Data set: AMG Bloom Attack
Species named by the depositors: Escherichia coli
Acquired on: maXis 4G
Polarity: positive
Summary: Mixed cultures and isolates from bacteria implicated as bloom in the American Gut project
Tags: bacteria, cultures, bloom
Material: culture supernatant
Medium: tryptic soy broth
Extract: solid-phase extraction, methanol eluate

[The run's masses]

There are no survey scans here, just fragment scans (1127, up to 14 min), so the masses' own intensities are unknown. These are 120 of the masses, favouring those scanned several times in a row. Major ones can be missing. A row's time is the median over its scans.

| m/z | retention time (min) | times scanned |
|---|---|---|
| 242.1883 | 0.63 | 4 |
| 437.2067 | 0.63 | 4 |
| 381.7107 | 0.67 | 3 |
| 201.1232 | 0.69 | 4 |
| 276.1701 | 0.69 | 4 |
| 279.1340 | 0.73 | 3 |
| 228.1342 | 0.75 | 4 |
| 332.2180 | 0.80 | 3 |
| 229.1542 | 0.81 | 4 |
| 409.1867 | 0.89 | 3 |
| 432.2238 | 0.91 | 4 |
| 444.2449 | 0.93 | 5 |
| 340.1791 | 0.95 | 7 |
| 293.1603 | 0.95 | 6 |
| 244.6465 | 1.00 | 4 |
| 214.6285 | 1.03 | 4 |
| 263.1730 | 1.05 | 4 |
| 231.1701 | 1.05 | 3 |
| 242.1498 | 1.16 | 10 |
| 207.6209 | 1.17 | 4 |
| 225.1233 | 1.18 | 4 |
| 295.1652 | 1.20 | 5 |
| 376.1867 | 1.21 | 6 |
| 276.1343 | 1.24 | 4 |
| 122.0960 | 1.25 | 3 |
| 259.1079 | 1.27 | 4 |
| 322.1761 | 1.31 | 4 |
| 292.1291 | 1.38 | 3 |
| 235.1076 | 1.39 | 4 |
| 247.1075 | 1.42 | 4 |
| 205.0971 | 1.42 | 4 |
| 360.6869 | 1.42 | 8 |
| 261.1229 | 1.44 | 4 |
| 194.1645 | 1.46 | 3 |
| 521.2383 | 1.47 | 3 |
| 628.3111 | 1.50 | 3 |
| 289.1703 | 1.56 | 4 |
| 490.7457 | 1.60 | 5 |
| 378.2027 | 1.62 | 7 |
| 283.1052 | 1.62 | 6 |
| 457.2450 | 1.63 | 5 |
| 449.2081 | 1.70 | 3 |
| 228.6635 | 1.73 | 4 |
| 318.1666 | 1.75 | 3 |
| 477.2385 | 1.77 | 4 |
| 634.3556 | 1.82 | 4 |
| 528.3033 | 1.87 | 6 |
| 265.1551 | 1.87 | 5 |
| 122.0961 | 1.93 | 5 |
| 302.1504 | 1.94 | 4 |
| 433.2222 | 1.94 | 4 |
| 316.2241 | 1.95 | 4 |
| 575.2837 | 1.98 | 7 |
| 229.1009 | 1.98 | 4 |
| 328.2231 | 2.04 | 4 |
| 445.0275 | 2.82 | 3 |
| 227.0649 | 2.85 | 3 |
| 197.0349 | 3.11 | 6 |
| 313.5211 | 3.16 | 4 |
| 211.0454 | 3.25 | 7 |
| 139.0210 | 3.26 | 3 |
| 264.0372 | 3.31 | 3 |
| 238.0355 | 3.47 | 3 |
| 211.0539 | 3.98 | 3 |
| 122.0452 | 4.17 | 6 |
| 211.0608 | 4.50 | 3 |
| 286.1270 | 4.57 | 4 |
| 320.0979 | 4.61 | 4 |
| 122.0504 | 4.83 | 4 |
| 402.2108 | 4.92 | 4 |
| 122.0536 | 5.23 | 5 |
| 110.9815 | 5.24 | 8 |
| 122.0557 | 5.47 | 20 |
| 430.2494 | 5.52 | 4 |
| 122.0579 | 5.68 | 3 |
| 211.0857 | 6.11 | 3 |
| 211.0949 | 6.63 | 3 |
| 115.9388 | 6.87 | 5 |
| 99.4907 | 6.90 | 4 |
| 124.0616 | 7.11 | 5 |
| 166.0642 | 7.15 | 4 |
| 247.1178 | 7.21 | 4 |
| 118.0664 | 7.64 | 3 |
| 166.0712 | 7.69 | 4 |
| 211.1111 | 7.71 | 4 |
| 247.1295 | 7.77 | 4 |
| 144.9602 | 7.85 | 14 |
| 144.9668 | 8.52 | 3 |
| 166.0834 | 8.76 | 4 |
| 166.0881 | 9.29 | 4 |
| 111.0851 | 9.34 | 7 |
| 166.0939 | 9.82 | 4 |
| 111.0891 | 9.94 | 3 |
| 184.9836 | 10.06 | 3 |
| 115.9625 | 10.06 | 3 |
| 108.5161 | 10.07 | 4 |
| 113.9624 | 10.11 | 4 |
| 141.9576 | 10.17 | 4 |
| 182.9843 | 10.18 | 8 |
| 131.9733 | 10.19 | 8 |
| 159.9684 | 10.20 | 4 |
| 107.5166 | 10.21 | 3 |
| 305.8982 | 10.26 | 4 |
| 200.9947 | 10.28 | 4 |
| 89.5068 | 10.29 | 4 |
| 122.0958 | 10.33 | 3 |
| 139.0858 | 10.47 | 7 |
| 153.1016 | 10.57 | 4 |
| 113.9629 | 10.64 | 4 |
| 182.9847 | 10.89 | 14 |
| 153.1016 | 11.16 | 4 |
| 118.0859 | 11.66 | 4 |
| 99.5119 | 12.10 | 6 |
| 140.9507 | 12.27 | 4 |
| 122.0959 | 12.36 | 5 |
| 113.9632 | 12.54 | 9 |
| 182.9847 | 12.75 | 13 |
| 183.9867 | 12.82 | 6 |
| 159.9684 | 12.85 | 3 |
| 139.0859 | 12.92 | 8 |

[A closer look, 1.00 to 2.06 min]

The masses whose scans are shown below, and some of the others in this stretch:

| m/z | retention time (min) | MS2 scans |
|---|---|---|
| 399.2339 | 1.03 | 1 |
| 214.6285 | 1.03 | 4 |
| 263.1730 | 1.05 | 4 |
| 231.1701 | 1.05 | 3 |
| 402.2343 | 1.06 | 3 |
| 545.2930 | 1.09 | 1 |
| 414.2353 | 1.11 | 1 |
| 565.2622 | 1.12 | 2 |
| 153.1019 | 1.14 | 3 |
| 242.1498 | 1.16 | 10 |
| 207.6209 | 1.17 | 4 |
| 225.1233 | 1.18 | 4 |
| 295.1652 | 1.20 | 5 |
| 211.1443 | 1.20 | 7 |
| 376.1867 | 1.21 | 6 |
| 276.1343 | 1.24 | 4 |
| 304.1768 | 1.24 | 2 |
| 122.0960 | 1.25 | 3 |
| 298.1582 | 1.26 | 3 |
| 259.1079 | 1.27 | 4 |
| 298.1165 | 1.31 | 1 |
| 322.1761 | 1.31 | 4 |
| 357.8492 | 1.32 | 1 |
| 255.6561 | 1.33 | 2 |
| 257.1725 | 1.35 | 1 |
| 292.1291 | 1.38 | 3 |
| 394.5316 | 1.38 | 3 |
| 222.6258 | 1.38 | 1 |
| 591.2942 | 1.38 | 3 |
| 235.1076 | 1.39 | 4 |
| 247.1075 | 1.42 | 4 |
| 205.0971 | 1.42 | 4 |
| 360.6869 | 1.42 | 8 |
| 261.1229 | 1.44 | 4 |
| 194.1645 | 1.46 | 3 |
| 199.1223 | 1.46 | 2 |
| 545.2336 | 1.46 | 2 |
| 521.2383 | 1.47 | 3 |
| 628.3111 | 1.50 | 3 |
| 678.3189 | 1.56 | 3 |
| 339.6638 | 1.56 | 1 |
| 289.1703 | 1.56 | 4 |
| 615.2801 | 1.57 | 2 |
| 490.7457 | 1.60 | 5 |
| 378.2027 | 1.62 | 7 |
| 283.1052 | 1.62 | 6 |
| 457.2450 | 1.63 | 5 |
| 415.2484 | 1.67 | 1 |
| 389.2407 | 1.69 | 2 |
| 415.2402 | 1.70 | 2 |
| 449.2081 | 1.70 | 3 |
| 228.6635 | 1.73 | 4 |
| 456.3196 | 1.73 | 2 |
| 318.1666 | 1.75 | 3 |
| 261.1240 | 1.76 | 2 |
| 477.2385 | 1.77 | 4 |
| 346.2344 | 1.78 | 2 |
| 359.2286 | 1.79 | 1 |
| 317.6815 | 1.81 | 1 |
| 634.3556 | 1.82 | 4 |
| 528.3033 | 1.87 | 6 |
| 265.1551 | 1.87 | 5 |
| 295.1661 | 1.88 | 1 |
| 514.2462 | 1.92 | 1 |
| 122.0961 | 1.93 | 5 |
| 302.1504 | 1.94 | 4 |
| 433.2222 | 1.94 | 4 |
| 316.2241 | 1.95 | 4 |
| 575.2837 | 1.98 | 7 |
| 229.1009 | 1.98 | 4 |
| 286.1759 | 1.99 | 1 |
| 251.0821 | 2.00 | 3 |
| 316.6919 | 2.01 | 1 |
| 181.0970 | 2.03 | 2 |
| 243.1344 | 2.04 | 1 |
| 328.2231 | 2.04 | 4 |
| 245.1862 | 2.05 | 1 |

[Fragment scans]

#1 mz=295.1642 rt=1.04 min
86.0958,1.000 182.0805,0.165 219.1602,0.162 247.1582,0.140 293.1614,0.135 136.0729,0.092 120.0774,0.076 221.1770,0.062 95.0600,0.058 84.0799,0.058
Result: [M+H]+ of C15H22N2O4; probably H-Leu-Tyr-OH, CC(C)CC(N)C(=O)NC(Cc1ccc(O)cc1)C(=O)O or a near isomer. Likely class: Carboxylic acids and derivatives.
Structure candidates for C15H22N2O4 [M+H]+, most likely first: H-Leu-Tyr-OH, CC(C)CC(N)C(=O)NC(Cc1ccc(O)cc1)C(=O)O (0.23); Ile-Tyr, CCC(C)C(N)C(=O)NC(Cc1ccc(O)cc1)C(=O)O (0.08); not listed (0.69)
Assigned peaks: 182.0805 C9H12NO3+; 95.0600 C5H7N2+; 86.0958 C5H12N+; 84.0799 C5H10N+

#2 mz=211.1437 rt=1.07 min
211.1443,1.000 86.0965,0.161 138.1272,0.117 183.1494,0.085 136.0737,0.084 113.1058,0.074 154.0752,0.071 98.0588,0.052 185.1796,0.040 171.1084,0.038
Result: Best ion formula, uncertain: C11H19N2O2+. Likely class: Carboxylic acids and derivatives.
Assigned peaks: 211.1443 C11H19N2O2+ (precursor); 183.1494 C10H19N2O+; 138.1272 C9H16N+; 136.0737 C8H10NO+; 113.1058 C6H13N2+; 98.0588 C5H8NO+; 86.0965 C5H12N+

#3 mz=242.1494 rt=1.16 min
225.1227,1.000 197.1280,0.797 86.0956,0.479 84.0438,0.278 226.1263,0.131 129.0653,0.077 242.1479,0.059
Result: Tentatively CC(C)CC1NC(=O)C(CCC(N)=O)NC1=O or a related isomer (C11H19N3O3, [M+H]+).
Assigned peaks: 242.1479 C11H20N3O3+ (precursor); 225.1227 C11H17N2O3+; 197.1280 C10H17N2O2+; 129.0653 C5H9N2O2+; 86.0956 C5H12N+; 84.0438 C4H6NO+

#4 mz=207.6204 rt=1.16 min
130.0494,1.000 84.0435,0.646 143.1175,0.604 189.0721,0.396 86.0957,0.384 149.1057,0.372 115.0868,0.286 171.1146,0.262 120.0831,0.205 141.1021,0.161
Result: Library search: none. No confident formula.

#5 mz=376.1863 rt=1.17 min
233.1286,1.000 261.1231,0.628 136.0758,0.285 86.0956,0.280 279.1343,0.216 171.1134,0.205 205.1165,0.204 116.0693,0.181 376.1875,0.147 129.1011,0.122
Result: Tentatively Pro-Tyr-Pro, O=C(NC(Cc1ccc(O)cc1)C(=O)N1CCCC1C(=O)O)C1CCCN1 or a related isomer (C19H25N3O5, [M+H]+).
Structure candidates for C19H25N3O5 [M+H]+, most likely first: Pro-Tyr-Pro, O=C(NC(Cc1ccc(O)cc1)C(=O)N1CCCC1C(=O)O)C1CCCN1 (0.17); not listed (0.83)
Assigned peaks: 279.1343 C14H19N2O4+; 261.1231 C14H17N2O3+; 233.1286 C13H17N2O2+; 205.1165 C8H17N2O4+; 171.1134 C8H15N2O2+; 136.0758 C8H10NO+; 129.1011 C6H13N2O+; 116.0693 C5H10NO2+; 86.0956 C5H12N+

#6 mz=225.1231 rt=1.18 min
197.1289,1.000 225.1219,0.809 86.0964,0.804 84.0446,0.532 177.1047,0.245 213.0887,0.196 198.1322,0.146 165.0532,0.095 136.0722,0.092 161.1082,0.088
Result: Comes out with scan 3, and the two masses fit one molecule, C11H19N3O3, as [M+H]+ there and [M+H-NH3]+ here. So this ion is probably C11H17N2O3+.
Structure candidates for C11H18N2O4 [M+H-H2O]+, most likely first: Pyroglutamylleucine, CC(C)CC(NC(=O)C1CCC(=O)N1)C(=O)O (0.15); not listed (0.85)
Assigned peaks: 225.1219 C11H17N2O3+ (precursor); 197.1289 C10H17N2O2+; 165.0532 C9H9O3+; 161.1082 C10H13N2+; 86.0964 C5H12N+; 84.0446 C4H6NO+

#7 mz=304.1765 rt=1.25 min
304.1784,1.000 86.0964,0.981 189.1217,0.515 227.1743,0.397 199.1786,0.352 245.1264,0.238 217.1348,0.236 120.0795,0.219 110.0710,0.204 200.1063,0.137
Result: C15H22N5O2+; most likely C15H21N5O2 as [M+H]+. No structure assigned.
Structure candidates for C15H21N5O2 [M+H]+, most likely first: N=C(N)NCCCC1NC(=O)C(Cc2ccccc2)NC1=O (0.41); not listed (0.59)
Assigned peaks: 304.1784 C15H22N5O2+ (precursor); 217.1348 C13H17N2O+; 200.1063 C13H14NO+; 120.0795 C8H10N+; 110.0710 C5H8N3+; 86.0964 C5H12N+

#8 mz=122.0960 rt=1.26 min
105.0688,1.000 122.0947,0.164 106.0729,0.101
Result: Ion formula C8H12N+; adduct and structure open. This scan alone may not settle the call.
Assigned peaks: 122.0947 C8H12N+ (precursor); 105.0688 C8H9+

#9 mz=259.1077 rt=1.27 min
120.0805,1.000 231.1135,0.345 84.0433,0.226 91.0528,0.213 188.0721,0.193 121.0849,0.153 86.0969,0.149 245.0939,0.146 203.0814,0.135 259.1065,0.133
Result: Best ion formula, uncertain: C14H15N2O3+.
Assigned peaks: 259.1065 C14H15N2O3+ (precursor); 245.0939 C13H13N2O3+; 231.1135 C13H15N2O2+; 203.0814 C11H11N2O2+; 188.0721 C11H10NO2+; 120.0805 C8H10N+; 91.0528 C7H7+; 84.0433 C4H6NO+

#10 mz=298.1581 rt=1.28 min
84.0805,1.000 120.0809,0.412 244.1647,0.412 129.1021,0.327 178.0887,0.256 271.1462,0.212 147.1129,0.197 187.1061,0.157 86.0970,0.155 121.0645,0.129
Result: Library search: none. No confident formula. Neutral losses: HCN to 271.1462. Fragments with one fitting formula: 120.0809 C8H10N+, 86.0970 C5H12N+, 84.0805 C5H10N+. Possible markers: 120.0809 (phenylalanine immonium), 86.0970 (leucine or isoleucine immonium), 84.0805 (lysine or pipecolate immonium).

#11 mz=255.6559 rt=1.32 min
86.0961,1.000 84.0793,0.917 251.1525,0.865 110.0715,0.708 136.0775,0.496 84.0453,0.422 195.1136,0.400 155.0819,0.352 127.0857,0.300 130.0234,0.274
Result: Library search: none. No confident formula.

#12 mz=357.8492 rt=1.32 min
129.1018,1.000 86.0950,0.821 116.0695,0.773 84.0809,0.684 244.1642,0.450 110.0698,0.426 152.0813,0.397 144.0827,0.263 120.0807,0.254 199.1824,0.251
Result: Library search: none. No confident formula. Fragments with one fitting formula: 120.0807 C8H10N+, 116.0695 C5H10NO2+, 86.0950 C5H12N+, 84.0809 C5H10N+. Possible markers: 120.0807 (phenylalanine immonium), 86.0950 (leucine or isoleucine immonium), 84.0809 (lysine or pipecolate immonium).

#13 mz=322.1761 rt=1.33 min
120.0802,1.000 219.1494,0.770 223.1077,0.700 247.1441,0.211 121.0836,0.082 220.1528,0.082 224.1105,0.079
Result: [M+H]+ of C16H23N3O4; probably Val-Phe-Gly, CC(C)C(N)C(=O)NC(Cc1ccccc1)C(=O)NCC(=O)O or a near isomer. Likely class: Polypeptides.
Assigned peaks: 247.1441 C14H19N2O2+; 223.1077 C11H15N2O3+; 219.1494 C13H19N2O+; 120.0802 C8H10N+

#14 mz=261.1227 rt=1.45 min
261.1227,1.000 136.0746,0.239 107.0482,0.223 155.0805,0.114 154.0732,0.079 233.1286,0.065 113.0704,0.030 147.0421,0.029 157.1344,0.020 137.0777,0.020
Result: Level 3: C14H16N2O3 | [M+H]+ | cyclo(tyrosyl-prolyl) or isomer | O=C1C(Cc2ccc(O)cc2)N=C(O)C2CCCN12.
Assigned peaks: 261.1227 C14H17N2O3+ (precursor); 233.1286 C13H17N2O2+; 155.0805 C7H11N2O2+; 147.0421 C9H7O2+; 136.0746 C8H10NO+; 113.0704 C5H9N2O+; 107.0482 C7H7O+

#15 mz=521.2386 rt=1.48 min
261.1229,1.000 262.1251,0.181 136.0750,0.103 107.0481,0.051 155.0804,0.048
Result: Elutes with scan 14, and the two masses fit one molecule, C14H16N2O3, as [M+H]+ there and [2M+H]+ here. That would make the ion C28H33N4O6+.
Assigned peaks: 261.1229 C14H17N2O3+; 155.0804 C7H11N2O2+; 136.0750 C8H10NO+; 107.0481 C7H7O+

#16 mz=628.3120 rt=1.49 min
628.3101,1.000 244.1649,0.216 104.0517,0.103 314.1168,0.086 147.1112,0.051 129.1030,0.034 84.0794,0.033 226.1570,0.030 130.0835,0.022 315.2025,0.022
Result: C27H46N7O8S+; most likely C27H45N7O8S as [M+H]+. No structure assigned. Likely class: Polypeptides.
Structure candidates for C27H45N7O8S [M+H]+, most likely first: CSCCC(NC(=O)C(C)NC(=O)C1CCC(=O)N1)C(=O)NC(C)C(=O)N1CCCC1C(=O)NC(CCCCN)C(=O)O (in silico) (0.20); not listed (0.80)
Assigned peaks: 628.3101 C27H46N7O8S+ (precursor); 315.2025 C14H27N4O4+; 244.1649 C11H22N3O3+; 226.1570 C16H20N+; 129.1030 C6H13N2O+; 104.0517 C4H10NS+; 84.0794 C5H10N+

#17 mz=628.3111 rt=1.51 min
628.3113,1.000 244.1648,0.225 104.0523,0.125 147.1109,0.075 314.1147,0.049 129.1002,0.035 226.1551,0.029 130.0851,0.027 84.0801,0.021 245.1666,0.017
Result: C27H46N7O8S+; most likely C27H45N7O8S as [M+H]+. No structure assigned. Likely class: Polypeptides.
Structure candidates for C27H45N7O8S [M+H]+, most likely first: CSCCC(NC(=O)C(C)NC(=O)C1CCC(=O)N1)C(=O)NC(C)C(=O)N1CCCC1C(=O)NC(CCCCN)C(=O)O (in silico) (0.20); not listed (0.80)
Assigned peaks: 628.3113 C27H46N7O8S+ (precursor); 244.1648 C11H22N3O3+; 226.1551 C11H20N3O2+; 130.0851 C6H12NO2+; 104.0523 C4H10NS+; 84.0801 C5H10N+

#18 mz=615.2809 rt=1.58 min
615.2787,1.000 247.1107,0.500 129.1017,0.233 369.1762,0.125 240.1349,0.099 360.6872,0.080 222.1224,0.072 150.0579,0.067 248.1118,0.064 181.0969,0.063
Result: C26H43N6O9S+; most likely C26H42N6O9S as [M+H]+. No structure assigned.
Structure candidates for C26H42N6O9S [M+H]+, most likely first: CSCCC(NC(=O)C1CCCN1C(=O)C(CCC(=O)O)NC(=O)C(CCCCN)NC(=O)C1CCC(=O)N1)C(=O)O (in silico) (0.23); not listed (0.77)
Assigned peaks: 615.2787 C26H43N6O9S+ (precursor); 222.1224 C11H16N3O2+; 181.0969 C9H13N2O2+; 150.0579 C5H12NO2S+; 129.1017 C6H13N2O+

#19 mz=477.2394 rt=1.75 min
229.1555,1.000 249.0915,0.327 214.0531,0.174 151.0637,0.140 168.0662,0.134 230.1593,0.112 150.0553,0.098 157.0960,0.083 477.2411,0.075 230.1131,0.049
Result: C20H37N4O7S+; most likely C20H36N4O7S as [M+H]+. No structure assigned.
Structure candidates for C20H36N4O7S [M+H]+, most likely first: CCC(C)C(NC(=O)C1CCCN1C(=O)C(CCS(C)=O)NC(=O)C(N)C(C)O)C(=O)O (in silico) (0.08); CC(C)CC(NC(=O)C1CCCN1C(=O)C(CCS(C)=O)NC(=O)C(N)C(C)O)C(=O)O (in silico) (0.03); not listed (0.89)
Assigned peaks: 477.2411 C20H37N4O7S+ (precursor); 230.1131 C9H16N3O4+; 229.1555 C11H21N2O3+; 214.0531 C9H12NO3S+; 168.0662 C8H10NO3+; 157.0960 C7H13N2O2+; 150.0553 C8H8NO2+

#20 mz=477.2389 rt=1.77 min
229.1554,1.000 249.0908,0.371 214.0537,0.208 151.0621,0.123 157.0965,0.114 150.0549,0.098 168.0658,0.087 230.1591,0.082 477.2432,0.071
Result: C20H37N4O7S+; most likely C20H36N4O7S as [M+H]+. No structure assigned.
Structure candidates for C20H36N4O7S [M+H]+, most likely first: CCC(C)C(NC(=O)C1CCCN1C(=O)C(CCS(C)=O)NC(=O)C(N)C(C)O)C(=O)O (in silico) (0.08); CC(C)CC(NC(=O)C1CCCN1C(=O)C(CCS(C)=O)NC(=O)C(N)C(C)O)C(=O)O (in silico) (0.03); not listed (0.89)
Assigned peaks: 229.1554 C11H21N2O3+; 214.0537 C9H12NO3S+; 168.0658 C8H10NO3+; 157.0965 C7H13N2O2+; 151.0621 C6H7N4O+; 150.0549 C8H8NO2+

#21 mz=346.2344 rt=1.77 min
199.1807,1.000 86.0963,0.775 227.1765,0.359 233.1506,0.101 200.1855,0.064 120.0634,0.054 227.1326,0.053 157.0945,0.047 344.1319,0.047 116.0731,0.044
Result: C16H32N3O5+; most likely C16H31N3O5 as [M+H]+. No structure assigned.
Assigned peaks: 227.1765 C12H23N2O2+; 199.1807 C11H23N2O+; 86.0963 C5H12N+

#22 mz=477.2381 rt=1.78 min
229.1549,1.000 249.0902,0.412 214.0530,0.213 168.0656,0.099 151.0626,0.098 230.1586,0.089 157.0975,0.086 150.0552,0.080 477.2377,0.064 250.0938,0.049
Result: C20H37N4O7S+; most likely C20H36N4O7S as [M+H]+. No structure assigned.
Structure candidates for C20H36N4O7S [M+H]+, most likely first: CCC(C)C(NC(=O)C1CCCN1C(=O)C(CCS(C)=O)NC(=O)C(N)C(C)O)C(=O)O (in silico) (0.08); CC(C)CC(NC(=O)C1CCCN1C(=O)C(CCS(C)=O)NC(=O)C(N)C(C)O)C(=O)O (in silico) (0.03); not listed (0.89)
Assigned peaks: 477.2377 C20H37N4O7S+ (precursor); 229.1549 C11H21N2O3+; 214.0530 C9H12NO3S+; 168.0656 C8H10NO3+; 157.0975 C7H13N2O2+; 150.0552 C8H8NO2+

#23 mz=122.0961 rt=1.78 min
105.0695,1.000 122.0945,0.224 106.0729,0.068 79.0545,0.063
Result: Ion formula C8H12N+; adduct and structure open.
Assigned peaks: 122.0945 C8H12N+ (precursor); 105.0695 C8H9+; 79.0545 C6H7+

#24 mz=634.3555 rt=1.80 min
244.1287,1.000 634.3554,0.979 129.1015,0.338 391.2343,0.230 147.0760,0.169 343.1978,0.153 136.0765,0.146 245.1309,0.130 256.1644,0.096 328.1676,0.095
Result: C30H48N7O8+; most likely C30H47N7O8 as [M+H]+. No structure assigned.
Structure candidates for C30H47N7O8 [M+H]+, most likely first: CC(C)C(NC(=O)C(CCCCN)NC(=O)C(N)Cc1ccc(O)cc1)C(=O)N1CCCC1C(=O)NC(CCC(N)=O)C(=O)O (in silico) (0.21); CC(C)C(NC(=O)C(Cc1ccc(O)cc1)NC(=O)C(N)CCCCN)C(=O)N1CCCC1C(=O)NC(CCC(N)=O)C(=O)O (in silico) (0.04); not listed (0.75)
Assigned peaks: 634.3554 C30H48N7O8+ (precursor); 256.1644 C12H22N3O3+; 147.0760 C5H11N2O3+; 136.0765 C8H10NO+; 129.1015 C6H13N2O+

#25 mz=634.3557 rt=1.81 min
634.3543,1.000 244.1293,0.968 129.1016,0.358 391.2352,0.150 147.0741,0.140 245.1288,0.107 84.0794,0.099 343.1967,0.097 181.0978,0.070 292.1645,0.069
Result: C30H48N7O8+; most likely C30H47N7O8 as [M+H]+. No structure assigned.
Structure candidates for C30H47N7O8 [M+H]+, most likely first: CC(C)C(NC(=O)C(CCCCN)NC(=O)C(N)Cc1ccc(O)cc1)C(=O)N1CCCC1C(=O)NC(CCC(N)=O)C(=O)O (in silico) (0.21); CC(C)C(NC(=O)C(Cc1ccc(O)cc1)NC(=O)C(N)CCCCN)C(=O)N1CCCC1C(=O)NC(CCC(N)=O)C(=O)O (in silico) (0.04); not listed (0.75)
Assigned peaks: 634.3543 C30H48N7O8+ (precursor); 343.1967 C15H27N4O5+; 292.1645 C15H22N3O3+; 245.1288 C14H17N2O2+; 181.0978 C9H13N2O2+; 129.1016 C6H13N2O+; 84.0794 C5H10N+

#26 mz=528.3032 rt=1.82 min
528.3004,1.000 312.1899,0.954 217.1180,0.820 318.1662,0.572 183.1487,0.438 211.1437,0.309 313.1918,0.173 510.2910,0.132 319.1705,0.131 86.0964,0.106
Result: C24H42N5O8+; most likely C24H41N5O8 as [M+H]+. No structure assigned.
Structure candidates for C24H41N5O8 [M+H]+, most likely first: CC(C)CC(NC(=O)C1CCCN1)C(=O)NC(C(=O)N1CCCC1C(=O)NC(C(=O)O)C(C)O)C(C)O (in silico) (0.13); CCC(C)C(NC(=O)C1CCCN1)C(=O)NC(C(=O)N1CCCC1C(=O)NC(C(=O)O)C(C)O)C(C)O (in silico) (0.05); not listed (0.82)
Assigned peaks: 528.3004 C24H42N5O8+ (precursor); 510.2910 C24H40N5O7+; 217.1180 C9H17N2O4+; 211.1437 C11H19N2O2+; 183.1487 C10H19N2O+; 86.0964 C5H12N+

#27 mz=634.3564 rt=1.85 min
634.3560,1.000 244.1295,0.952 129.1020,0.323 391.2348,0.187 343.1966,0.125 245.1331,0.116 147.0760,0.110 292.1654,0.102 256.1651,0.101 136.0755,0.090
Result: C30H48N7O8+; most likely C30H47N7O8 as [M+H]+. No structure assigned.
Structure candidates for C30H47N7O8 [M+H]+, most likely first: CC(C)C(NC(=O)C(CCCCN)NC(=O)C(N)Cc1ccc(O)cc1)C(=O)N1CCCC1C(=O)NC(CCC(N)=O)C(=O)O (in silico) (0.21); CC(C)C(NC(=O)C(Cc1ccc(O)cc1)NC(=O)C(N)CCCCN)C(=O)N1CCCC1C(=O)NC(CCC(N)=O)C(=O)O (in silico) (0.04); not listed (0.75)
Assigned peaks: 634.3560 C30H48N7O8+ (precursor); 343.1966 C15H27N4O5+; 292.1654 C15H22N3O3+; 256.1651 C12H22N3O3+; 147.0760 C5H11N2O3+; 136.0755 C8H10NO+; 129.1020 C6H13N2O+

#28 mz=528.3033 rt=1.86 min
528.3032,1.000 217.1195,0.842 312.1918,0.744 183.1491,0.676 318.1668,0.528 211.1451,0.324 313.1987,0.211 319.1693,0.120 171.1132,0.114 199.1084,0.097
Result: C24H42N5O8+; most likely C24H41N5O8 as [M+H]+. No structure assigned.
Structure candidates for C24H41N5O8 [M+H]+, most likely first: CC(C)CC(NC(=O)C1CCCN1)C(=O)NC(C(=O)N1CCCC1C(=O)NC(C(=O)O)C(C)O)C(C)O (in silico) (0.13); CCC(C)C(NC(=O)C1CCCN1)C(=O)NC(C(=O)N1CCCC1C(=O)NC(C(=O)O)C(C)O)C(C)O (in silico) (0.05); not listed (0.82)
Assigned peaks: 528.3032 C24H42N5O8+ (precursor); 312.1918 C15H26N3O4+; 211.1451 C11H19N2O2+; 199.1084 C9H15N2O3+; 183.1491 C10H19N2O+; 171.1132 C8H15N2O2+

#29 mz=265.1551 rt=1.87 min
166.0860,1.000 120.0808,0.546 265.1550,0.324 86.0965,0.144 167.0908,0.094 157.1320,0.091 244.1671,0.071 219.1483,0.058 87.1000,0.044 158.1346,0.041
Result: C14H21N2O3+; most likely C14H20N2O3 as [M+H]+. No structure assigned.
Assigned peaks: 265.1550 C14H21N2O3+ (precursor); 219.1483 C13H19N2O+; 166.0860 C9H12NO2+; 157.1320 C8H17N2O+; 120.0808 C8H10N+; 86.0965 C5H12N+

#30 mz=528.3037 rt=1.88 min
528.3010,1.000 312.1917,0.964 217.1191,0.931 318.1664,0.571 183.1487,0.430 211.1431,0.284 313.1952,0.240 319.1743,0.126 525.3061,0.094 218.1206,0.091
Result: C24H42N5O8+; most likely C24H41N5O8 as [M+H]+. No structure assigned.
Structure candidates for C24H41N5O8 [M+H]+, most likely first: CCC(C)C(NC(=O)C1CCCN1)C(=O)NC(C(=O)N1CCCC1C(=O)NC(C(=O)O)C(C)O)C(C)O (in silico) (0.08); CC(C)CC(NC(=O)C1CCCN1)C(=O)NC(C(=O)N1CCCC1C(=O)NC(C(=O)O)C(C)O)C(C)O (in silico) (0.05); not listed (0.87)
Assigned peaks: 312.1917 C15H26N3O4+; 217.1191 C9H17N2O4+; 211.1431 C11H19N2O2+; 183.1487 C10H19N2O+

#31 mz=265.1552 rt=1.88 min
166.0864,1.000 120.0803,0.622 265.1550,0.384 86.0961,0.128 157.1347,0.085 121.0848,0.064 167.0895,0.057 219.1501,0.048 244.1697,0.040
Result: C14H21N2O3+; most likely C14H20N2O3 as [M+H]+. No structure assigned.
Assigned peaks: 265.1550 C14H21N2O3+ (precursor); 219.1501 C13H19N2O+; 166.0864 C9H12NO2+; 157.1347 C8H17N2O+; 120.0803 C8H10N+; 86.0961 C5H12N+

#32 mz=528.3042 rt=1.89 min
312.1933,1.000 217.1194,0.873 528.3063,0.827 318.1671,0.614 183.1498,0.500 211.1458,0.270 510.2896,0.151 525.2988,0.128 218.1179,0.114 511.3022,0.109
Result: C24H42N5O8+; most likely C24H41N5O8 as [M+H]+. No structure assigned.
Structure candidates for C24H41N5O8 [M+H]+, most likely first: CC(C)CC(NC(=O)C1CCCN1)C(=O)NC(C(=O)N1CCCC1C(=O)NC(C(=O)O)C(C)O)C(C)O (in silico) (0.13); CCC(C)C(NC(=O)C1CCCN1)C(=O)NC(C(=O)N1CCCC1C(=O)NC(C(=O)O)C(C)O)C(C)O (in silico) (0.05); not listed (0.82)
Assigned peaks: 528.3063 C24H42N5O8+ (precursor); 510.2896 C24H40N5O7+; 312.1933 C15H26N3O4+; 218.1179 C13H16NO2+; 217.1194 C9H17N2O4+; 183.1498 C10H19N2O+

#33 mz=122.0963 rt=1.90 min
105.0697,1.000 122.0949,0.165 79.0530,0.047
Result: Ion formula C8H12N+; adduct and structure open.
Assigned peaks: 122.0949 C8H12N+ (precursor); 105.0697 C8H9+; 79.0530 C6H7+

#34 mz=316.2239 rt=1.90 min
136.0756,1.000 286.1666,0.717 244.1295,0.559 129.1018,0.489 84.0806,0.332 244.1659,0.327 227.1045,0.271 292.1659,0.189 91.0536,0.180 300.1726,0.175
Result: C15H30N3O4+; most likely C15H29N3O4 as [M+H]+. No structure assigned.
Assigned peaks: 244.1659 C11H22N3O3+; 244.1295 C10H18N3O4+; 136.0756 C8H10NO+; 129.1018 C6H13N2O+; 91.0536 C7H7+; 84.0806 C5H10N+

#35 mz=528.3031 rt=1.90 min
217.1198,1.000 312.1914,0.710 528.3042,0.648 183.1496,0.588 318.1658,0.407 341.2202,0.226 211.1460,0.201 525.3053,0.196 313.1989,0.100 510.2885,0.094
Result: C24H42N5O8+; most likely C24H41N5O8 as [M+H]+. No structure assigned. Likely class: Polypeptides.
Structure candidates for C24H41N5O8 [M+H]+, most likely first: CCC(C)C(NC(=O)C1CCCN1)C(=O)NC(C(=O)N1CCCC1C(=O)NC(C(=O)O)C(C)O)C(C)O (in silico) (0.08); CC(C)CC(NC(=O)C1CCCN1)C(=O)NC(C(=O)N1CCCC1C(=O)NC(C(=O)O)C(C)O)C(C)O (in silico) (0.05); not listed (0.87)
Assigned peaks: 528.3042 C24H42N5O8+ (precursor); 510.2885 C24H40N5O7+; 318.1658 C13H24N3O6+; 312.1914 C15H26N3O4+; 211.1460 C16H19+; 183.1496 C10H19N2O+

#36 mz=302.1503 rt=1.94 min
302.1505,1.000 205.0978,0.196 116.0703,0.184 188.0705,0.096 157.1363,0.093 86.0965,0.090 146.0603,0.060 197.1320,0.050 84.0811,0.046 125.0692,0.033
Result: C16H20N3O3+; most likely C16H19N3O3 as [M+H]+. No structure assigned.
Structure candidates for C16H19N3O3 [M+H]+, most likely first: prolyltryptophan, O=C(O)C(Cc1c[nH]c2ccccc12)NC(=O)C1CCCN1 (0.47); trp-pro, NC(Cc1c[nH]c2ccccc12)C(=O)N1CCCC1C(=O)O (0.06); not listed (0.47)
Assigned peaks: 302.1505 C16H20N3O3+ (precursor); 205.0978 C11H13N2O2+; 197.1320 C15H17+; 188.0705 C11H10NO2+; 146.0603 C9H8NO+; 125.0692 C6H9N2O+; 116.0703 C5H10NO2+; 86.0965 C5H12N+; 84.0811 C5H10N+

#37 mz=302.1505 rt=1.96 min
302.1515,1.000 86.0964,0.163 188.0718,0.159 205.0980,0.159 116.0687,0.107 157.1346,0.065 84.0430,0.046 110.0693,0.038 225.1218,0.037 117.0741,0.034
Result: C16H20N3O3+; most likely C16H19N3O3 as [M+H]+. No structure assigned.
Structure candidates for C16H19N3O3 [M+H]+, most likely first: prolyltryptophan, O=C(O)C(Cc1c[nH]c2ccccc12)NC(=O)C1CCCN1 (0.47); trp-pro, NC(Cc1c[nH]c2ccccc12)C(=O)N1CCCC1C(=O)O (0.06); not listed (0.47)
Assigned peaks: 225.1218 C11H17N2O3+; 205.0980 C11H13N2O2+; 188.0718 C11H10NO2+; 116.0687 C5H10NO2+; 86.0964 C5H12N+; 84.0430 C4H6NO+

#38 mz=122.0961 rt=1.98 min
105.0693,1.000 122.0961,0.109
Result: Ion formula C8H12N+; adduct and structure open.
Assigned peaks: 122.0961 C8H12N+ (precursor); 105.0693 C8H9+

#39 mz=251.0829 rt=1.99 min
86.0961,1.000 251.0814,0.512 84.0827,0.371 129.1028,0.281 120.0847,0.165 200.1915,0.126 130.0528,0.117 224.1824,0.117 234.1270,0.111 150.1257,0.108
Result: C10H16N2NaO2S+; most likely C10H16N2O2S as [M+Na]+. No structure assigned. Likely class: Carboxylic acids and derivatives. Another ion of the same compound would help confirm this.
Assigned peaks: 251.0814 C10H16N2NaO2S+ (precursor); 150.1257 C10H16N+; 129.1028 C6H13N2O+; 120.0847 C5H14NS+; 86.0961 C5H12N+

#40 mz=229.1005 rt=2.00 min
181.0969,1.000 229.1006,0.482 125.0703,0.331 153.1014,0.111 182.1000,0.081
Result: Comes out with scan 39, and the two masses fit one molecule, C10H16N2O2S, as [M+Na]+ there and [M+H]+ here. Tentatively cyclo(methionylpropyl), CSCCC1NC(=O)C2CCCN2C1=O or a related isomer (C10H16N2O2S, [M+H]+).
Assigned peaks: 229.1006 C10H17N2O2S+ (precursor); 181.0969 C9H13N2O2+; 153.1014 C8H13N2O+; 125.0703 C6H9N2O+

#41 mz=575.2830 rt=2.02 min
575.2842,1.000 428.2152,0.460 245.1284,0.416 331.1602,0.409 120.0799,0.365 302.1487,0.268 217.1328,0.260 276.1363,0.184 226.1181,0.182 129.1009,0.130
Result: [M+H]+ of C27H38N6O8; probably NC(=O)CCC(NC(=O)C1CCCN1C(=O)C1CCCN1C(=O)C(N)Cc1ccccc1)C(=O)NC(CO)C(=O)O or a near isomer. Likely class: Polypeptides.
Assigned peaks: 575.2842 C27H39N6O8+ (precursor); 331.1602 C13H23N4O6+; 302.1487 C16H20N3O3+; 245.1284 C14H17N2O2+; 226.1181 C10H16N3O3+; 217.1328 C13H17N2O+; 129.1009 C6H13N2O+; 120.0799 C8H10N+

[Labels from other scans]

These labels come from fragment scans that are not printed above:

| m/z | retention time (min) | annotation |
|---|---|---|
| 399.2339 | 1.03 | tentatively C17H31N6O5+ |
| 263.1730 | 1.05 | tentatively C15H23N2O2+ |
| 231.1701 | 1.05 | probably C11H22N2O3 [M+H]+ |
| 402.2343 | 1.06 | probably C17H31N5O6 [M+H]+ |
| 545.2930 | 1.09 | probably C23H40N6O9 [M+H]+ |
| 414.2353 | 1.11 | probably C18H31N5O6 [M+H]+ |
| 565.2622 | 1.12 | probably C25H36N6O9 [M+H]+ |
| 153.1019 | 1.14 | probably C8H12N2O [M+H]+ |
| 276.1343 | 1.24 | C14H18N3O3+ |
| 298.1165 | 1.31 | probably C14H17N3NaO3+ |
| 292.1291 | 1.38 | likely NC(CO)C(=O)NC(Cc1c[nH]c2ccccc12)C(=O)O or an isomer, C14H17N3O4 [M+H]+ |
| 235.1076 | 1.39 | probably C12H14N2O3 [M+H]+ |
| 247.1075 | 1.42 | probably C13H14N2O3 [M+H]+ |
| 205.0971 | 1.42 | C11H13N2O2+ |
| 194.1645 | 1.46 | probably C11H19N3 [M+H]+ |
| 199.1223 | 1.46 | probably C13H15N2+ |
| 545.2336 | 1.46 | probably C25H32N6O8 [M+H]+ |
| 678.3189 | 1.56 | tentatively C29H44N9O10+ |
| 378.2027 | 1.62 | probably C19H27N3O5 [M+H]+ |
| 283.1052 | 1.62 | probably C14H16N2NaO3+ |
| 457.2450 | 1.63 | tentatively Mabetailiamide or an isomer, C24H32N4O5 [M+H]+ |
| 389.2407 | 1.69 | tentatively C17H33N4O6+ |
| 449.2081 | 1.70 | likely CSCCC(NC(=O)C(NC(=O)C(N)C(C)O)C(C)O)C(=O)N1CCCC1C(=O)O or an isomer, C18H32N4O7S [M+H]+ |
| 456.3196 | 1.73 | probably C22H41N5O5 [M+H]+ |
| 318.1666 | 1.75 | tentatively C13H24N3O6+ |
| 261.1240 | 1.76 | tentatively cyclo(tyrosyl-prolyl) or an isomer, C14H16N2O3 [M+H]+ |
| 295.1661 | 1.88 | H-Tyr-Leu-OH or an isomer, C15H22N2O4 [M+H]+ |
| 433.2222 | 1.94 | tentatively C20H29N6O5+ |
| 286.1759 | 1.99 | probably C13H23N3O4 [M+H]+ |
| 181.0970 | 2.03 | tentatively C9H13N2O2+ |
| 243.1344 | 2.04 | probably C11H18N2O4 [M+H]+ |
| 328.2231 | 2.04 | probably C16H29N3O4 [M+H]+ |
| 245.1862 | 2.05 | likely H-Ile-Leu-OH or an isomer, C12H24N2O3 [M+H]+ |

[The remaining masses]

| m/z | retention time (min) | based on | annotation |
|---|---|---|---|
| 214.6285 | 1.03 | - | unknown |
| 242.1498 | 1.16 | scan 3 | tentatively CC(C)CC1NC(=O)C(CCC(N)=O)NC1=O or an isomer, C11H19N3O3 [M+H]+ |
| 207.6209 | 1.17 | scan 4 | unknown |
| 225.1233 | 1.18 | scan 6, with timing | probably [M+H-NH3]+ of the molecule that gives 242.1498 (tentatively CC(C)CC1NC(=O)C(CCC(N)=O)NC1=O or an isomer) |
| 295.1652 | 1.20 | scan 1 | likely H-Leu-Tyr-OH or an isomer, C15H22N2O4 [M+H]+ |
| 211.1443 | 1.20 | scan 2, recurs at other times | tentatively C11H19N2O2+ (perhaps background, or a peak's tail) |
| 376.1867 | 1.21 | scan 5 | tentatively Pro-Tyr-Pro or an isomer, C19H25N3O5 [M+H]+ |
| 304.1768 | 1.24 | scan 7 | probably C15H21N5O2 [M+H]+ |
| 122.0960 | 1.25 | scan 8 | probably C8H12N+ |
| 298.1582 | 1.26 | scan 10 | unknown |
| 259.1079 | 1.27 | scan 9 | tentatively C14H15N2O3+ |
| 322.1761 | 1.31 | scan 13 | likely Val-Phe-Gly or an isomer, C16H23N3O4 [M+H]+ |
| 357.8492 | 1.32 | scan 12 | unknown |
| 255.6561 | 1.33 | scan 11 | unknown |
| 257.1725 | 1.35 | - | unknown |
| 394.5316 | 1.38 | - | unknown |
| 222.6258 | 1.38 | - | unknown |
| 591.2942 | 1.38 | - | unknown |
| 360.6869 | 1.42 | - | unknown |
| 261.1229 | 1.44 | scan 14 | tentatively cyclo(tyrosyl-prolyl) or an isomer, C14H16N2O3 [M+H]+ |
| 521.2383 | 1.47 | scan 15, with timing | probably [2M+H]+ of the molecule that gives 261.1229 (tentatively cyclo(tyrosyl-prolyl) or an isomer) |
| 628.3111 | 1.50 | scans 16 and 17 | probably C27H45N7O8S [M+H]+ |
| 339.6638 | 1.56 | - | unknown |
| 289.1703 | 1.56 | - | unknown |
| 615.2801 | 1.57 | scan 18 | probably C26H42N6O9S [M+H]+ |
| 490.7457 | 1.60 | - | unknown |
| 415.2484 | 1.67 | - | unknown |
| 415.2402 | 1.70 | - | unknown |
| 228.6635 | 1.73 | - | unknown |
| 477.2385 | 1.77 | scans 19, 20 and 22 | probably C20H36N4O7S [M+H]+ |
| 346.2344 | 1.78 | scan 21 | probably C16H31N3O5 [M+H]+ |
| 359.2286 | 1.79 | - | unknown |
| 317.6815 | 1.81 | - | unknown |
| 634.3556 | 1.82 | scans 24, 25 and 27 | probably C30H47N7O8 [M+H]+ |
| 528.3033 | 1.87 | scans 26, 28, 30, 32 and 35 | probably C24H41N5O8 [M+H]+ |
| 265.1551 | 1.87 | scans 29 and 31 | probably C14H20N2O3 [M+H]+ |
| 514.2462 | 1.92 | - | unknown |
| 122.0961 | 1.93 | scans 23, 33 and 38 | C8H12N+ |
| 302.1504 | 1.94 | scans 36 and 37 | probably C16H19N3O3 [M+H]+ |
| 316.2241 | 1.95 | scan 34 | probably C15H29N3O4 [M+H]+ |
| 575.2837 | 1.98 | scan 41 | likely NC(=O)CCC(NC(=O)C1CCCN1C(=O)C1CCCN1C(=O)C(N)Cc1ccccc1)C(=O)NC(CO)C(=O)O or an isomer, C27H38N6O8 [M+H]+ |
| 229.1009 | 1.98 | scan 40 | tentatively cyclo(methionylpropyl) or an isomer, C10H16N2O2S [M+H]+ |
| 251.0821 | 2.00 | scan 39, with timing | probably [M+Na]+ of the molecule that gives 229.1009 (tentatively cyclo(methionylpropyl) or an isomer) |
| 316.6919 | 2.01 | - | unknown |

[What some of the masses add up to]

- At 1.16 min, 2 masses probably come from one molecule, tentatively CC(C)CC1NC(=O)C(CCC(N)=O)NC1=O or an isomer (C11H19N3O3): 242.1498 [M+H]+ and 225.1233 [M+H-NH3]+.
- At 1.44 min, 2 masses probably come from one molecule, tentatively cyclo(tyrosyl-prolyl) or an isomer (C14H16N2O3): 261.1229 [M+H]+ and 521.2383 [2M+H]+.
- At 1.98 min, 2 masses probably come from one molecule, tentatively cyclo(methionylpropyl) or an isomer (C10H16N2O2S): 229.1009 [M+H]+ and 251.0821 [M+Na]+.